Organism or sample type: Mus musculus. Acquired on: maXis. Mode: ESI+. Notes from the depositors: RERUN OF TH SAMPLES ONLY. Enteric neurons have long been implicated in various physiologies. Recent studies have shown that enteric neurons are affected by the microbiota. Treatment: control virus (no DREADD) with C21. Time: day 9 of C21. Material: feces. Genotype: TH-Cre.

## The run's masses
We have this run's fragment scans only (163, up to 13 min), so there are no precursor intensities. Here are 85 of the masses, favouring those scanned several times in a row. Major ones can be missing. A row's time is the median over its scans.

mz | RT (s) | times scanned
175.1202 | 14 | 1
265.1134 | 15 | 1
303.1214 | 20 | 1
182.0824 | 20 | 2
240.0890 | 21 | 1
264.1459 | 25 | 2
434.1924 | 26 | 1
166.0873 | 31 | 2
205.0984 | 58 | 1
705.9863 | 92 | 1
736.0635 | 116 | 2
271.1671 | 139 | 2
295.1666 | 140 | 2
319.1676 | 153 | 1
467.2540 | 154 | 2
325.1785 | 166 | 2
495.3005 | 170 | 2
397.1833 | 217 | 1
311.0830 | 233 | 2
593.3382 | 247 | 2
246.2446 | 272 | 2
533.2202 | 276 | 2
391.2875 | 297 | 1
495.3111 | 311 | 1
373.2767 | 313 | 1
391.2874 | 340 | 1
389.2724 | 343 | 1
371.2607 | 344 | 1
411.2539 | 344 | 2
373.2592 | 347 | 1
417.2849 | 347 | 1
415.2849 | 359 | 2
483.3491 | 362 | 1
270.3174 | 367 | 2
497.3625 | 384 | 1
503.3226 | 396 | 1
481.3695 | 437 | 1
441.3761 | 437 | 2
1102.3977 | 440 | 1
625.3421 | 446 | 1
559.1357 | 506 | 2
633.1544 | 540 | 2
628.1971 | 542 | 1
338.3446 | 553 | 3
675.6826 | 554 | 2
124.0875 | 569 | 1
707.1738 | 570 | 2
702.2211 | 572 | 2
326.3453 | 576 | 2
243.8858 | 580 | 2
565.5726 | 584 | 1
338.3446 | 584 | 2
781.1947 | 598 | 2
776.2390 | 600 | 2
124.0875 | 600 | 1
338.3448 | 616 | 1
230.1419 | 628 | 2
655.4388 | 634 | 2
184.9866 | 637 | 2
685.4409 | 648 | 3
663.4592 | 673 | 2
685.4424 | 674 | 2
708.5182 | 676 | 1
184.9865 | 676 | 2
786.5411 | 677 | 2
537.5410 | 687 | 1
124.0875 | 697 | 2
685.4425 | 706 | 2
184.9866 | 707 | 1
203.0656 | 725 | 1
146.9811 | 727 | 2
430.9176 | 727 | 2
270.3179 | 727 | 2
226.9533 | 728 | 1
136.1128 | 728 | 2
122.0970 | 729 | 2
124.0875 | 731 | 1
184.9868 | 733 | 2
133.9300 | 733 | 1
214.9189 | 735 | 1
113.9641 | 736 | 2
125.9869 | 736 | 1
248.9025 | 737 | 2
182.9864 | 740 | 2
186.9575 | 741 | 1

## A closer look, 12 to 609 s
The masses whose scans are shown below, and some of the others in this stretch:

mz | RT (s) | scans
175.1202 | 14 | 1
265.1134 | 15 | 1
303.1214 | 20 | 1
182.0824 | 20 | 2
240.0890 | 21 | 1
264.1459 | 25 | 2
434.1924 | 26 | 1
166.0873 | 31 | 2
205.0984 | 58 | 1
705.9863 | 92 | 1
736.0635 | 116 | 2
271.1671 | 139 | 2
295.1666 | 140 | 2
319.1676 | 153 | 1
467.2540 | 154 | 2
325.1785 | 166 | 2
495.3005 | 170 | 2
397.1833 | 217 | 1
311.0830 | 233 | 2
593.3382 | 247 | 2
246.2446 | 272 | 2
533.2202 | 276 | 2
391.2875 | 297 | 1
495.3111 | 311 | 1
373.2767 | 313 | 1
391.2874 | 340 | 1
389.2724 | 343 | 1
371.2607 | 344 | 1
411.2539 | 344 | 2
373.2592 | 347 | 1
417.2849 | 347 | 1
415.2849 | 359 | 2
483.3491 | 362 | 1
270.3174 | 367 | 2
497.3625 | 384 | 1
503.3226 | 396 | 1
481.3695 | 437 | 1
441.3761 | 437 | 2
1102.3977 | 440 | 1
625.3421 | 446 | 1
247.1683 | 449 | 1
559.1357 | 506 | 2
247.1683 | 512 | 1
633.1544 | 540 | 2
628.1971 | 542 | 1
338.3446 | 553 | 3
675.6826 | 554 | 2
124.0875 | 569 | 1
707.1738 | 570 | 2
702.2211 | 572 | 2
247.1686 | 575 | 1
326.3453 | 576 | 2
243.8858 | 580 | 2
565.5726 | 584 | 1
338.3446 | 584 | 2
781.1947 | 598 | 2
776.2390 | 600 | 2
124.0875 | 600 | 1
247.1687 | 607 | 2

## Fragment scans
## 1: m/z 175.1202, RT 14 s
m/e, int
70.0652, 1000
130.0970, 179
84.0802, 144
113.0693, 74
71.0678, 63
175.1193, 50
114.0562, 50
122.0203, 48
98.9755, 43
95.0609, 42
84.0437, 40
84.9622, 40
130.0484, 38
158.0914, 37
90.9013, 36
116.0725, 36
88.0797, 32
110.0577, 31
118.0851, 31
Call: [M+H]+ of C6H14N4O2, probably Arginine, NC(N)=NCCCC(N)C(=O)O. Likely class: Carboxylic acids and derivatives.
Ranked candidates for C6H14N4O2 [M+H]+: Arginine, NC(N)=NCCCC(N)C(=O)O 0.81; other 0.19
Annotated peaks: m/z 70.0652 C4H8N+ (C2H7N3O2 lost); m/z 84.0437 C4H6NO+ (C2H9N3O lost); m/z 84.0802 C5H10N+ (CH5N3O2 lost); m/z 95.0609 C5H7N2+; m/z 130.0970 C5H12N3O+ (CH3NO lost); m/z 175.1193 precursor

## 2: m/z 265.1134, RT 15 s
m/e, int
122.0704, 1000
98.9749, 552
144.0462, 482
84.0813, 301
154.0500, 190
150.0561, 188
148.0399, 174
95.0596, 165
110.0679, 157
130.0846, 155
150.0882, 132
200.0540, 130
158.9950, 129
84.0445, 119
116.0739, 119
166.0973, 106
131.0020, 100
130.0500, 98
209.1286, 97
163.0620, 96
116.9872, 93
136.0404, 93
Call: Best ion formula, uncertain: C12H17N4OS+. Likely class: Diazines.
Annotated peaks: m/z 84.0445 C4H6NO+ (C8H11N3S lost); m/z 84.0813 C5H10N+ (C7H7N3OS lost); m/z 95.0596 C5H7N2+ (C7H10N2OS lost); m/z 122.0704 C6H8N3+ (C6H9NOS lost); m/z 166.0973 C8H12N3O+ (C4H5NS lost)

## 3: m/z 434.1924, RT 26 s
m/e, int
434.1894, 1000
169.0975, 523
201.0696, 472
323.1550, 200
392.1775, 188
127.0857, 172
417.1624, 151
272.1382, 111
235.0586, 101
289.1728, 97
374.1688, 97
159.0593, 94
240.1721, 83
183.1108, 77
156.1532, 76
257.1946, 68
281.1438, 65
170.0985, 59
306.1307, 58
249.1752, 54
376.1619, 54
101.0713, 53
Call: Likely formula C17H31N5O4S2 ([M+H]+, ion C17H32N5O4S2+). This scan alone may not settle the call.
Annotated peaks: m/z 101.0713 C4H9N2O+; m/z 127.0857 C6H11N2O+; m/z 183.1108 C7H13N5O+•; m/z 235.0586 C13H15S2+; m/z 257.1946 C12H25N4O2+ (C5H7NO2S2 lost); m/z 281.1438 C10H25N4OS2+ (C7H7NO3 lost); m/z 323.1550 C12H27N4O2S2+ (C5H5NO2 lost); m/z 392.1775 C15H30N5O3S2+ (C2H2O lost); m/z 417.1624 C17H29N4O4S2+ (NH3 lost); m/z 434.1894 precursor

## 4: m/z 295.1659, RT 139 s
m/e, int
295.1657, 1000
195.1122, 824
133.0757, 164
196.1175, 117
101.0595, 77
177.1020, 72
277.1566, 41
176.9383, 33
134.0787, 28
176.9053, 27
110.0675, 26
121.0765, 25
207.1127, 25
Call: Best ion formula, uncertain: C15H23N2O4+.
Annotated peaks: m/z 101.0595 C5H9O2+ (C10H14N2O2 lost); m/z 133.0757 C8H9N2+ (C7H14O4 lost); m/z 177.1020 C10H13N2O+ (C5H10O3 lost); m/z 195.1122 C10H15N2O2+ (C5H8O2 lost); m/z 295.1657 precursor

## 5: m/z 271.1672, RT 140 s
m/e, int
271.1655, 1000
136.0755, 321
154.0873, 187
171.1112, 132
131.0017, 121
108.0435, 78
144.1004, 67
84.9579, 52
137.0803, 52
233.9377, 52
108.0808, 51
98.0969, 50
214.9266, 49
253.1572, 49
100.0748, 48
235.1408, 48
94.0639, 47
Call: Likely formula C13H22N2O4 ([M+H]+, ion C13H23N2O4+). This scan alone may not settle the call.
Annotated peaks: m/z 94.0639 C6H8N+ (C7H15NO4 lost); m/z 98.0969 C6H12N+ (C7H11NO4 lost); m/z 100.0748 C5H10NO+ (C8H13NO3 lost); m/z 108.0435 C6H6NO+ (C7H17NO3 lost); m/z 108.0808 C7H10N+ (C6H13NO4 lost); m/z 136.0755 C8H10NO+ (C5H13NO3 lost); m/z 144.1004 C7H14NO2+ (C6H9NO2 lost); m/z 171.1112 C8H15N2O2+ (C5H8O2 lost); m/z 271.1655 precursor

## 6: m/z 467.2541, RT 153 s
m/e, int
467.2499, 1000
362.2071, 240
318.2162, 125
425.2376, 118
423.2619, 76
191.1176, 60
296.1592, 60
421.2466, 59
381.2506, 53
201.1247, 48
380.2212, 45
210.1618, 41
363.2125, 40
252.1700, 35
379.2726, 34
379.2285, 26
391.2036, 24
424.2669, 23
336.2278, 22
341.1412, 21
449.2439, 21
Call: Best ion formula, uncertain: C22H35N4O7+.
Ranked candidates for C22H34N4O7 [M+H]+: CC(=O)NC(CCCCN=c1ccn(CCCCC(NC(C)=O)C(=O)O)c(C)c1O)C(=O)O 0.23; other 0.77
Annotated peaks: m/z 191.1176 C11H15N2O+; m/z 201.1247 C12H15N3+•; m/z 252.1700 C13H22N3O2+; m/z 296.1592 C14H22N3O4+ (C8H13NO3 lost); m/z 318.2162 C18H28N3O2+ (C4H7NO5 lost); m/z 336.2278 C18H30N3O3+ (C4H5NO4 lost); m/z 362.2071 C19H28N3O4+ (C3H7NO3 lost); m/z 381.2506 C21H35NO5+•; m/z 425.2376 C20H33N4O6+ (C2H2O lost); m/z 467.2499 precursor

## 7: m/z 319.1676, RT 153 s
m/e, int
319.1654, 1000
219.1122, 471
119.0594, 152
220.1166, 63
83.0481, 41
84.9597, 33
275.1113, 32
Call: Best ion formula, uncertain: C17H23N2O4+. This scan alone may not settle the call.
Annotated peaks: m/z 83.0481 C5H7O+; m/z 119.0594 C7H7N2+; m/z 219.1122 C12H15N2O2+ (C5H8O2 lost); m/z 319.1654 precursor

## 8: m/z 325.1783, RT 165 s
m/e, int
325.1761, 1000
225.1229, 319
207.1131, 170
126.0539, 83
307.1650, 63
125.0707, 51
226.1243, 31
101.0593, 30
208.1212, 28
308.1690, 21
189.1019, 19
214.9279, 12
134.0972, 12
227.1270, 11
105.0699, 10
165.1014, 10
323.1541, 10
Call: Likely formula C16H24N2O5 ([M+H]+, ion C16H25N2O5+). This scan alone may not settle the call.
Annotated peaks: m/z 101.0593 C5H9O2+; m/z 125.0707 C6H9N2O+; m/z 126.0539 C6H8NO2+ (C10H17NO3 lost); m/z 189.1019 C11H13N2O+ (C5H12O4 lost); m/z 207.1131 C11H15N2O2+ (C5H10O3 lost); m/z 225.1229 C11H17N2O3+ (C5H8O2 lost); m/z 307.1650 C16H23N2O4+ (H2O lost); m/z 325.1761 precursor

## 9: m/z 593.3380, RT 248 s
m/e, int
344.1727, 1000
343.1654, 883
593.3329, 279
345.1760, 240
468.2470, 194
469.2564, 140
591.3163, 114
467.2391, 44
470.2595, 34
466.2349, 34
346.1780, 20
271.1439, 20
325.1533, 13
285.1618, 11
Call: Likely formula C33H44N4O6 ([M+H]+, ion C33H45N4O6+). Likely class: Tetrapyrroles and derivatives.
Ranked candidates for C33H44N4O6 [M+H]+: CCC1=C(C)C(=O)NC1CC1=NC(=Cc2[nH]c(CC3NC(=O)C(CC)C3C)c(C)c2CCC(=O)O)C(CCC(=O)O)=C1C (in silico) 0.12; CCC=C(C)C(Cc1[nH]c(C=C2N=C(CC3NC(=O)C(C)=C3CC)C(C)=C2CCC(=O)O)c(CCC(=O)O)c1C)NC=O 0.04; other 0.84
Annotated peaks: m/z 343.1654 C19H23N2O4+; m/z 344.1727 C22H22N3O+; m/z 467.2391 C28H35O6+ (C5H10N4 lost); m/z 468.2470 C26H34N3O5+ (C7H11NO lost); m/z 469.2564 C28H37O6+ (C5H8N4 lost); m/z 593.3329 precursor

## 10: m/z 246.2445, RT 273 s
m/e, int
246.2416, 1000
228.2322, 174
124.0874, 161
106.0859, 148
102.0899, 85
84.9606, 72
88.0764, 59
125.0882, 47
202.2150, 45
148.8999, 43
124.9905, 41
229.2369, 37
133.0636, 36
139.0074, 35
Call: The ion is C14H32NO2+.

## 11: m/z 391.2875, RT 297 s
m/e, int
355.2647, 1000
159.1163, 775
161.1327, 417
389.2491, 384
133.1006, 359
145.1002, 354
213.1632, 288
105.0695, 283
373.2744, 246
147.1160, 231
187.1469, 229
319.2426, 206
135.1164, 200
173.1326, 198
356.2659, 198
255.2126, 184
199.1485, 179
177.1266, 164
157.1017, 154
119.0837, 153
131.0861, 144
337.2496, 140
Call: Likely formula C24H38O4 ([M+H]+, ion C24H39O4+). Likely class: Steroids and steroid derivatives.
Ranked candidates: CC(CCC(=O)O)C1CCC2C3CC(=O)C4CC(O)CCC4(C)C3CCC12C as [M+H]+ 0.16; 3beta,7beta-Dihydroxychol-5-en-24-oic Acid, CC(CCC(=O)O)C1CCC2C3C(O)C=C4CC(O)CCC4(C)C3CCC12C as [M+H]+ 0.06; Muricholic acid, CC(CCC(=O)O)C1CCC2C3C(O)C(O)C4CC(O)CCC4(C)C3CCC12C as [M+H-H2O]+ 0.04; 12alpha-hydroxy-3-oxo-5beta-cholan-24-oate, CC(CCC(=O)O)C1CCC2C3CCC4CC(=O)CCC4(C)C3CC(O)C12C as [M+H]+ 0.04; other 0.70
Annotated peaks: m/z 105.0695 C8H9+; m/z 133.1006 C10H13+; m/z 135.1164 C10H15+; m/z 145.1002 C11H13+; m/z 147.1160 C11H15+; m/z 159.1163 C12H15+; m/z 161.1327 C12H17+; m/z 173.1326 C13H17+; m/z 177.1266 C12H17O+; m/z 187.1469 C14H19+; m/z 199.1485 C15H19+ (C9H20O4 lost); m/z 213.1632 C16H21+ (C8H18O4 lost); m/z 319.2426 C24H31+; m/z 337.2496 C24H33O+ (3 H2O lost); m/z 373.2744 C24H37O3+ (H2O lost)

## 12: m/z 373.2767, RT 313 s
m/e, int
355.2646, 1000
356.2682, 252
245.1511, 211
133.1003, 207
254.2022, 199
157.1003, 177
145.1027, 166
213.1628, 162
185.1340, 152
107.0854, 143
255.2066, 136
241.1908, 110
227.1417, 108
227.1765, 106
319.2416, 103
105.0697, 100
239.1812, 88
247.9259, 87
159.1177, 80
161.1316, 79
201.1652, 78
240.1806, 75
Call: The ion is C24H37O3+.

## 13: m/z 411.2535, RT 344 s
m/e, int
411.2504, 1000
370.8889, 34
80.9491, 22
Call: The ion is C24H36NaO4+. Another ion of the same compound would help confirm this.

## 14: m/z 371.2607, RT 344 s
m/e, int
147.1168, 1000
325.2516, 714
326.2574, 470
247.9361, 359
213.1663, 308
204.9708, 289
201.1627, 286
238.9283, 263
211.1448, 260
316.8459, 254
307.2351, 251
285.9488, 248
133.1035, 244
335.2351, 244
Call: Best ion formula, uncertain: C24H35O3+.
Annotated peaks: m/z 147.1168 C11H15+; m/z 201.1627 C15H21+ (C9H14O3 lost); m/z 325.2516 C23H33O+ (CH2O2 lost); m/z 326.2574 C23H34O+•; m/z 335.2351 C24H31O+ (2 H2O lost)

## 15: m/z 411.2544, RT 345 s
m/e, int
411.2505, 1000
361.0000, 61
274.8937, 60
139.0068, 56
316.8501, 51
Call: The ion is C24H36NaO4+. Another ion of the same compound would help confirm this.

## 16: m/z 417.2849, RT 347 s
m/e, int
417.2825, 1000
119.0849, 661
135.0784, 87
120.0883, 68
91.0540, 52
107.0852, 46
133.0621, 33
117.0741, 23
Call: Low-mass fragments fit 119.0849 C9H11+, 107.0852 C8H11+, 91.0540 C7H7+.

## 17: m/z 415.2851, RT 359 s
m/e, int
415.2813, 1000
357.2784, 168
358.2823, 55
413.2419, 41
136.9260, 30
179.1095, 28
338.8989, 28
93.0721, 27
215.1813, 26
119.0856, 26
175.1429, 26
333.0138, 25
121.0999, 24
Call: Tentatively ChenoDeoxyCholic acid, CC(CCC(=O)O)C1CCC2C3C(O)CC4CC(O)CCC4(C)C3CCC12C or a related isomer (C24H40O4, [M+Na]+).

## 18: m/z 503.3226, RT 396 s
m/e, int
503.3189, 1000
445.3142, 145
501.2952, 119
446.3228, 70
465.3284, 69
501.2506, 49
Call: Best ion formula, uncertain: C24H48NaO9+. This scan alone may not settle the call.

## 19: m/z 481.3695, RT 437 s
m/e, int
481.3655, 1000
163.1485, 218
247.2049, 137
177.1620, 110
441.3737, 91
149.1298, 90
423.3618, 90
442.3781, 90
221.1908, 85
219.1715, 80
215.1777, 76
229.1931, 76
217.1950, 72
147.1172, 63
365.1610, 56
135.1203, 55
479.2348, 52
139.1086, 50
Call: Likely formula C30H50O3 ([M+Na]+, ion C30H50NaO3+). This scan alone may not settle the call.
Annotated peaks: m/z 139.1086 C7H16NaO+; m/z 147.1172 C11H15+; m/z 177.1620 C13H21+; m/z 215.1777 C16H23+; m/z 217.1950 C16H25+; m/z 219.1715 C13H24NaO+; m/z 247.2049 C17H27O+; m/z 423.3618 C30H47O+; m/z 481.3655 precursor

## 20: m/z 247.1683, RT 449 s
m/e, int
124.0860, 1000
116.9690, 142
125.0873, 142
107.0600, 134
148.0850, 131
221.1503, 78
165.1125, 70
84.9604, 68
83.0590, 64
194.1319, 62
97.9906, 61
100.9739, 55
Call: Best ion formula, uncertain: C12H19N6+.
Annotated peaks: m/z 83.0590 C4H7N2+ (C8H12N4 lost); m/z 107.0600 C6H7N2+ (C6H12N4 lost); m/z 124.0860 C6H10N3+ (C6H9N3 lost); m/z 165.1125 C8H13N4+ (C4H6N2 lost); m/z 221.1503 C10H17N6+ (C2H2 lost)

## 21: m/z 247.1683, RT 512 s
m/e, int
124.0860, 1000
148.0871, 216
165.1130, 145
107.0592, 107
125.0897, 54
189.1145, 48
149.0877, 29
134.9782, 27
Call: Best ion formula, uncertain: C12H19N6+.
Annotated peaks: m/z 107.0592 C6H7N2+ (C6H12N4 lost); m/z 124.0860 C6H10N3+ (C6H9N3 lost); m/z 148.0871 C8H10N3+ (C4H9N3 lost); m/z 165.1130 C8H13N4+ (C4H6N2 lost)

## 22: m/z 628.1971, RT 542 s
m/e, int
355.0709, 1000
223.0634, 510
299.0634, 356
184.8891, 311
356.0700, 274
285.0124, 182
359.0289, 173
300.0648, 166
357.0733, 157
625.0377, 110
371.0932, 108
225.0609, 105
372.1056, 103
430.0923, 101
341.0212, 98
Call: Likely siloxane background ion.

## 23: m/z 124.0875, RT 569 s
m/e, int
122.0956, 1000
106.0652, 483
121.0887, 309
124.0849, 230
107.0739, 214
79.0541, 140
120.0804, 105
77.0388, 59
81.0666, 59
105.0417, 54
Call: Best ion formula, uncertain: C6H10N3+. The call may need more than this one scan. Some main peaks are unassigned, so the spectrum may be mixed.

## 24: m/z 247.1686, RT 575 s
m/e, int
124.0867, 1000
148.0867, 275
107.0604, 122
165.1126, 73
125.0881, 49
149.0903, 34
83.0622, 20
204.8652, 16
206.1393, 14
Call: Best ion formula, uncertain: C12H19N6+.
Annotated peaks: m/z 107.0604 C6H7N2+ (C6H12N4 lost); m/z 124.0867 C6H10N3+ (C6H9N3 lost); m/z 148.0867 C8H10N3+ (C4H9N3 lost); m/z 165.1126 C8H13N4+ (C4H6N2 lost)

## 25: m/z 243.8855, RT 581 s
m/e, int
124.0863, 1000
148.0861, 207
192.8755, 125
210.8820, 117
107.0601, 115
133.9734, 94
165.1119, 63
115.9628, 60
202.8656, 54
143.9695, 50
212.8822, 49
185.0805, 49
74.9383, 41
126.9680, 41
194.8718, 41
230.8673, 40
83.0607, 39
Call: Not annotated.

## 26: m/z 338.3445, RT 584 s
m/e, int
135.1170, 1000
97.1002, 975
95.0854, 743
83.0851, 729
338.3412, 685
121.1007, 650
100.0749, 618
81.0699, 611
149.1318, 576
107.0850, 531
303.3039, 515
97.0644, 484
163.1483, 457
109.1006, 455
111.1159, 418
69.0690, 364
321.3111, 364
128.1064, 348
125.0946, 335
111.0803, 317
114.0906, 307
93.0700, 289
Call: Likely formula C22H43NO ([M+H]+, ion C22H44NO+). Likely class: Fatty Acyls.
Annotated peaks: m/z 69.0690 C5H9+; m/z 81.0699 C6H9+; m/z 83.0851 C6H11+; m/z 93.0700 C7H9+; m/z 95.0854 C7H11+; m/z 97.0644 C6H9O+; m/z 97.1002 C7H13+; m/z 100.0749 C5H10NO+; m/z 107.0850 C8H11+; m/z 109.1006 C8H13+; m/z 111.0803 C7H11O+; m/z 111.1159 C8H15+; m/z 114.0906 C6H12NO+; m/z 121.1007 C9H13+; m/z 125.0946 C8H13O+; m/z 128.1064 C7H14NO+; m/z 135.1170 C10H15+; m/z 149.1318 C11H17+; m/z 163.1483 C12H19+; m/z 303.3039 C22H39+ (H2O + NH3 lost); m/z 338.3412 precursor

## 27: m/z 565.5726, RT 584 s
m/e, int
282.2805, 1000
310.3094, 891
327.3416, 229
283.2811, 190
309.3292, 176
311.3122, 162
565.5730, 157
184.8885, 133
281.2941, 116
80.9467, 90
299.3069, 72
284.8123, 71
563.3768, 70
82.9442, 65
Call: Best ion formula, uncertain: C36H73N2O2+. The call may need more than this one scan.

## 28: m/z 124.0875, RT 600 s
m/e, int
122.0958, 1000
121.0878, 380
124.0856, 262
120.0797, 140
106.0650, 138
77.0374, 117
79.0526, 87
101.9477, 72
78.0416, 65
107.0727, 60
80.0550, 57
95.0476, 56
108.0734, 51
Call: Best ion formula, uncertain: C6H10N3+. The call may need more than this one scan. Some main peaks are unassigned, so the spectrum may be mixed.

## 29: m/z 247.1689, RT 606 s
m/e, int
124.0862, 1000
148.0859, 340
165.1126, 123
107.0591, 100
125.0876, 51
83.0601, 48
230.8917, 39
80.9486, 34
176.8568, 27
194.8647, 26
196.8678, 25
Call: Best ion formula, uncertain: C12H19N6+.
Annotated peaks: m/z 83.0601 C4H7N2+ (C8H12N4 lost); m/z 107.0591 C6H7N2+ (C6H12N4 lost); m/z 124.0862 C6H10N3+ (C6H9N3 lost); m/z 148.0859 C8H10N3+ (C4H9N3 lost); m/z 165.1126 C8H13N4+ (C4H6N2 lost)

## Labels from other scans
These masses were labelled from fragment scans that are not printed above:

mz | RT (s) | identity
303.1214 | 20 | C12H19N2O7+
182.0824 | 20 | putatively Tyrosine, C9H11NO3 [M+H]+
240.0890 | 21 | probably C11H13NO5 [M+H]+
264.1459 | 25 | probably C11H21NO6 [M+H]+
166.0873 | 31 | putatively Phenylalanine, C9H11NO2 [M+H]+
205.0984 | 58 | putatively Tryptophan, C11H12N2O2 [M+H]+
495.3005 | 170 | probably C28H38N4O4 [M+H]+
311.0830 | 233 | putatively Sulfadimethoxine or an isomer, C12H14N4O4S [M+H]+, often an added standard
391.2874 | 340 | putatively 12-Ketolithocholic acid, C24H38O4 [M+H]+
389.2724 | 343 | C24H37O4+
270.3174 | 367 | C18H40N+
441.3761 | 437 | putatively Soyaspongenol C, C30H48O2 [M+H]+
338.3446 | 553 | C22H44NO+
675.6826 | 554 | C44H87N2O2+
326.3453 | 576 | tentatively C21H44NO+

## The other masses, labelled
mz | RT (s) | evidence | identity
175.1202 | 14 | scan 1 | likely Arginine, C6H14N4O2 [M+H]+
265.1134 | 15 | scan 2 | tentatively C12H17N4OS+
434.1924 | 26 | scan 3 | probably C17H31N5O4S2 [M+H]+
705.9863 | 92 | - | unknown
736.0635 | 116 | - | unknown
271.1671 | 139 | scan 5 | probably C13H22N2O4 [M+H]+
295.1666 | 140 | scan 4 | tentatively C15H23N2O4+
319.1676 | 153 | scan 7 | tentatively C17H23N2O4+
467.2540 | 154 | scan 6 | tentatively C22H35N4O7+
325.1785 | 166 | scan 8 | probably C16H24N2O5 [M+H]+
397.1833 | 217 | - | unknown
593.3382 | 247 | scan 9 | probably C33H44N4O6 [M+H]+
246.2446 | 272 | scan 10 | probably C14H32NO2+
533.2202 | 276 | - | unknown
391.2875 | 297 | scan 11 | probably C24H38O4 [M+H]+
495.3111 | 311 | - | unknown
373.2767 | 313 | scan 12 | probably C24H37O3+
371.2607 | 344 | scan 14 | tentatively C24H35O3+
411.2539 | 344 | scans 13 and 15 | probably C24H36NaO4+
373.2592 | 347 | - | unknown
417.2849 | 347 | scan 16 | unknown
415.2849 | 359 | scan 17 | tentatively ChenoDeoxyCholic acid or an isomer, C24H40O4 [M+Na]+
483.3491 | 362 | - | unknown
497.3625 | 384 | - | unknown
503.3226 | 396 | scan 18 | tentatively C24H48NaO9+
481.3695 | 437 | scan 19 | probably C30H50O3 [M+Na]+
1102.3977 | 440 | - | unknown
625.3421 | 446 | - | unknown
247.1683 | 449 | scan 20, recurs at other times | tentatively C12H19N6+ (perhaps background, or a peak's tail)
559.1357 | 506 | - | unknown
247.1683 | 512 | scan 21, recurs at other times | tentatively C12H19N6+ (perhaps background, or a peak's tail)
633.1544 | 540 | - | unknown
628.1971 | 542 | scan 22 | probably a siloxane background ion
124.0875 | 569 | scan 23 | tentatively C6H10N3+ (the spectrum may be mixed)
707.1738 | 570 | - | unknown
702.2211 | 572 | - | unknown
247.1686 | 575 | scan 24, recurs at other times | tentatively C12H19N6+ (perhaps background, or a peak's tail)
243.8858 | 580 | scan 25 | unknown
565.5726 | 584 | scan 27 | tentatively C36H73N2O2+
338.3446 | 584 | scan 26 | probably C22H43NO [M+H]+
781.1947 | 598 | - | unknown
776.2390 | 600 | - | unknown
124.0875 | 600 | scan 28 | tentatively C6H10N3+ (the spectrum may be mixed)
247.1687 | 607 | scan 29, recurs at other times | tentatively C12H19N6+ (perhaps background, or a peak's tail)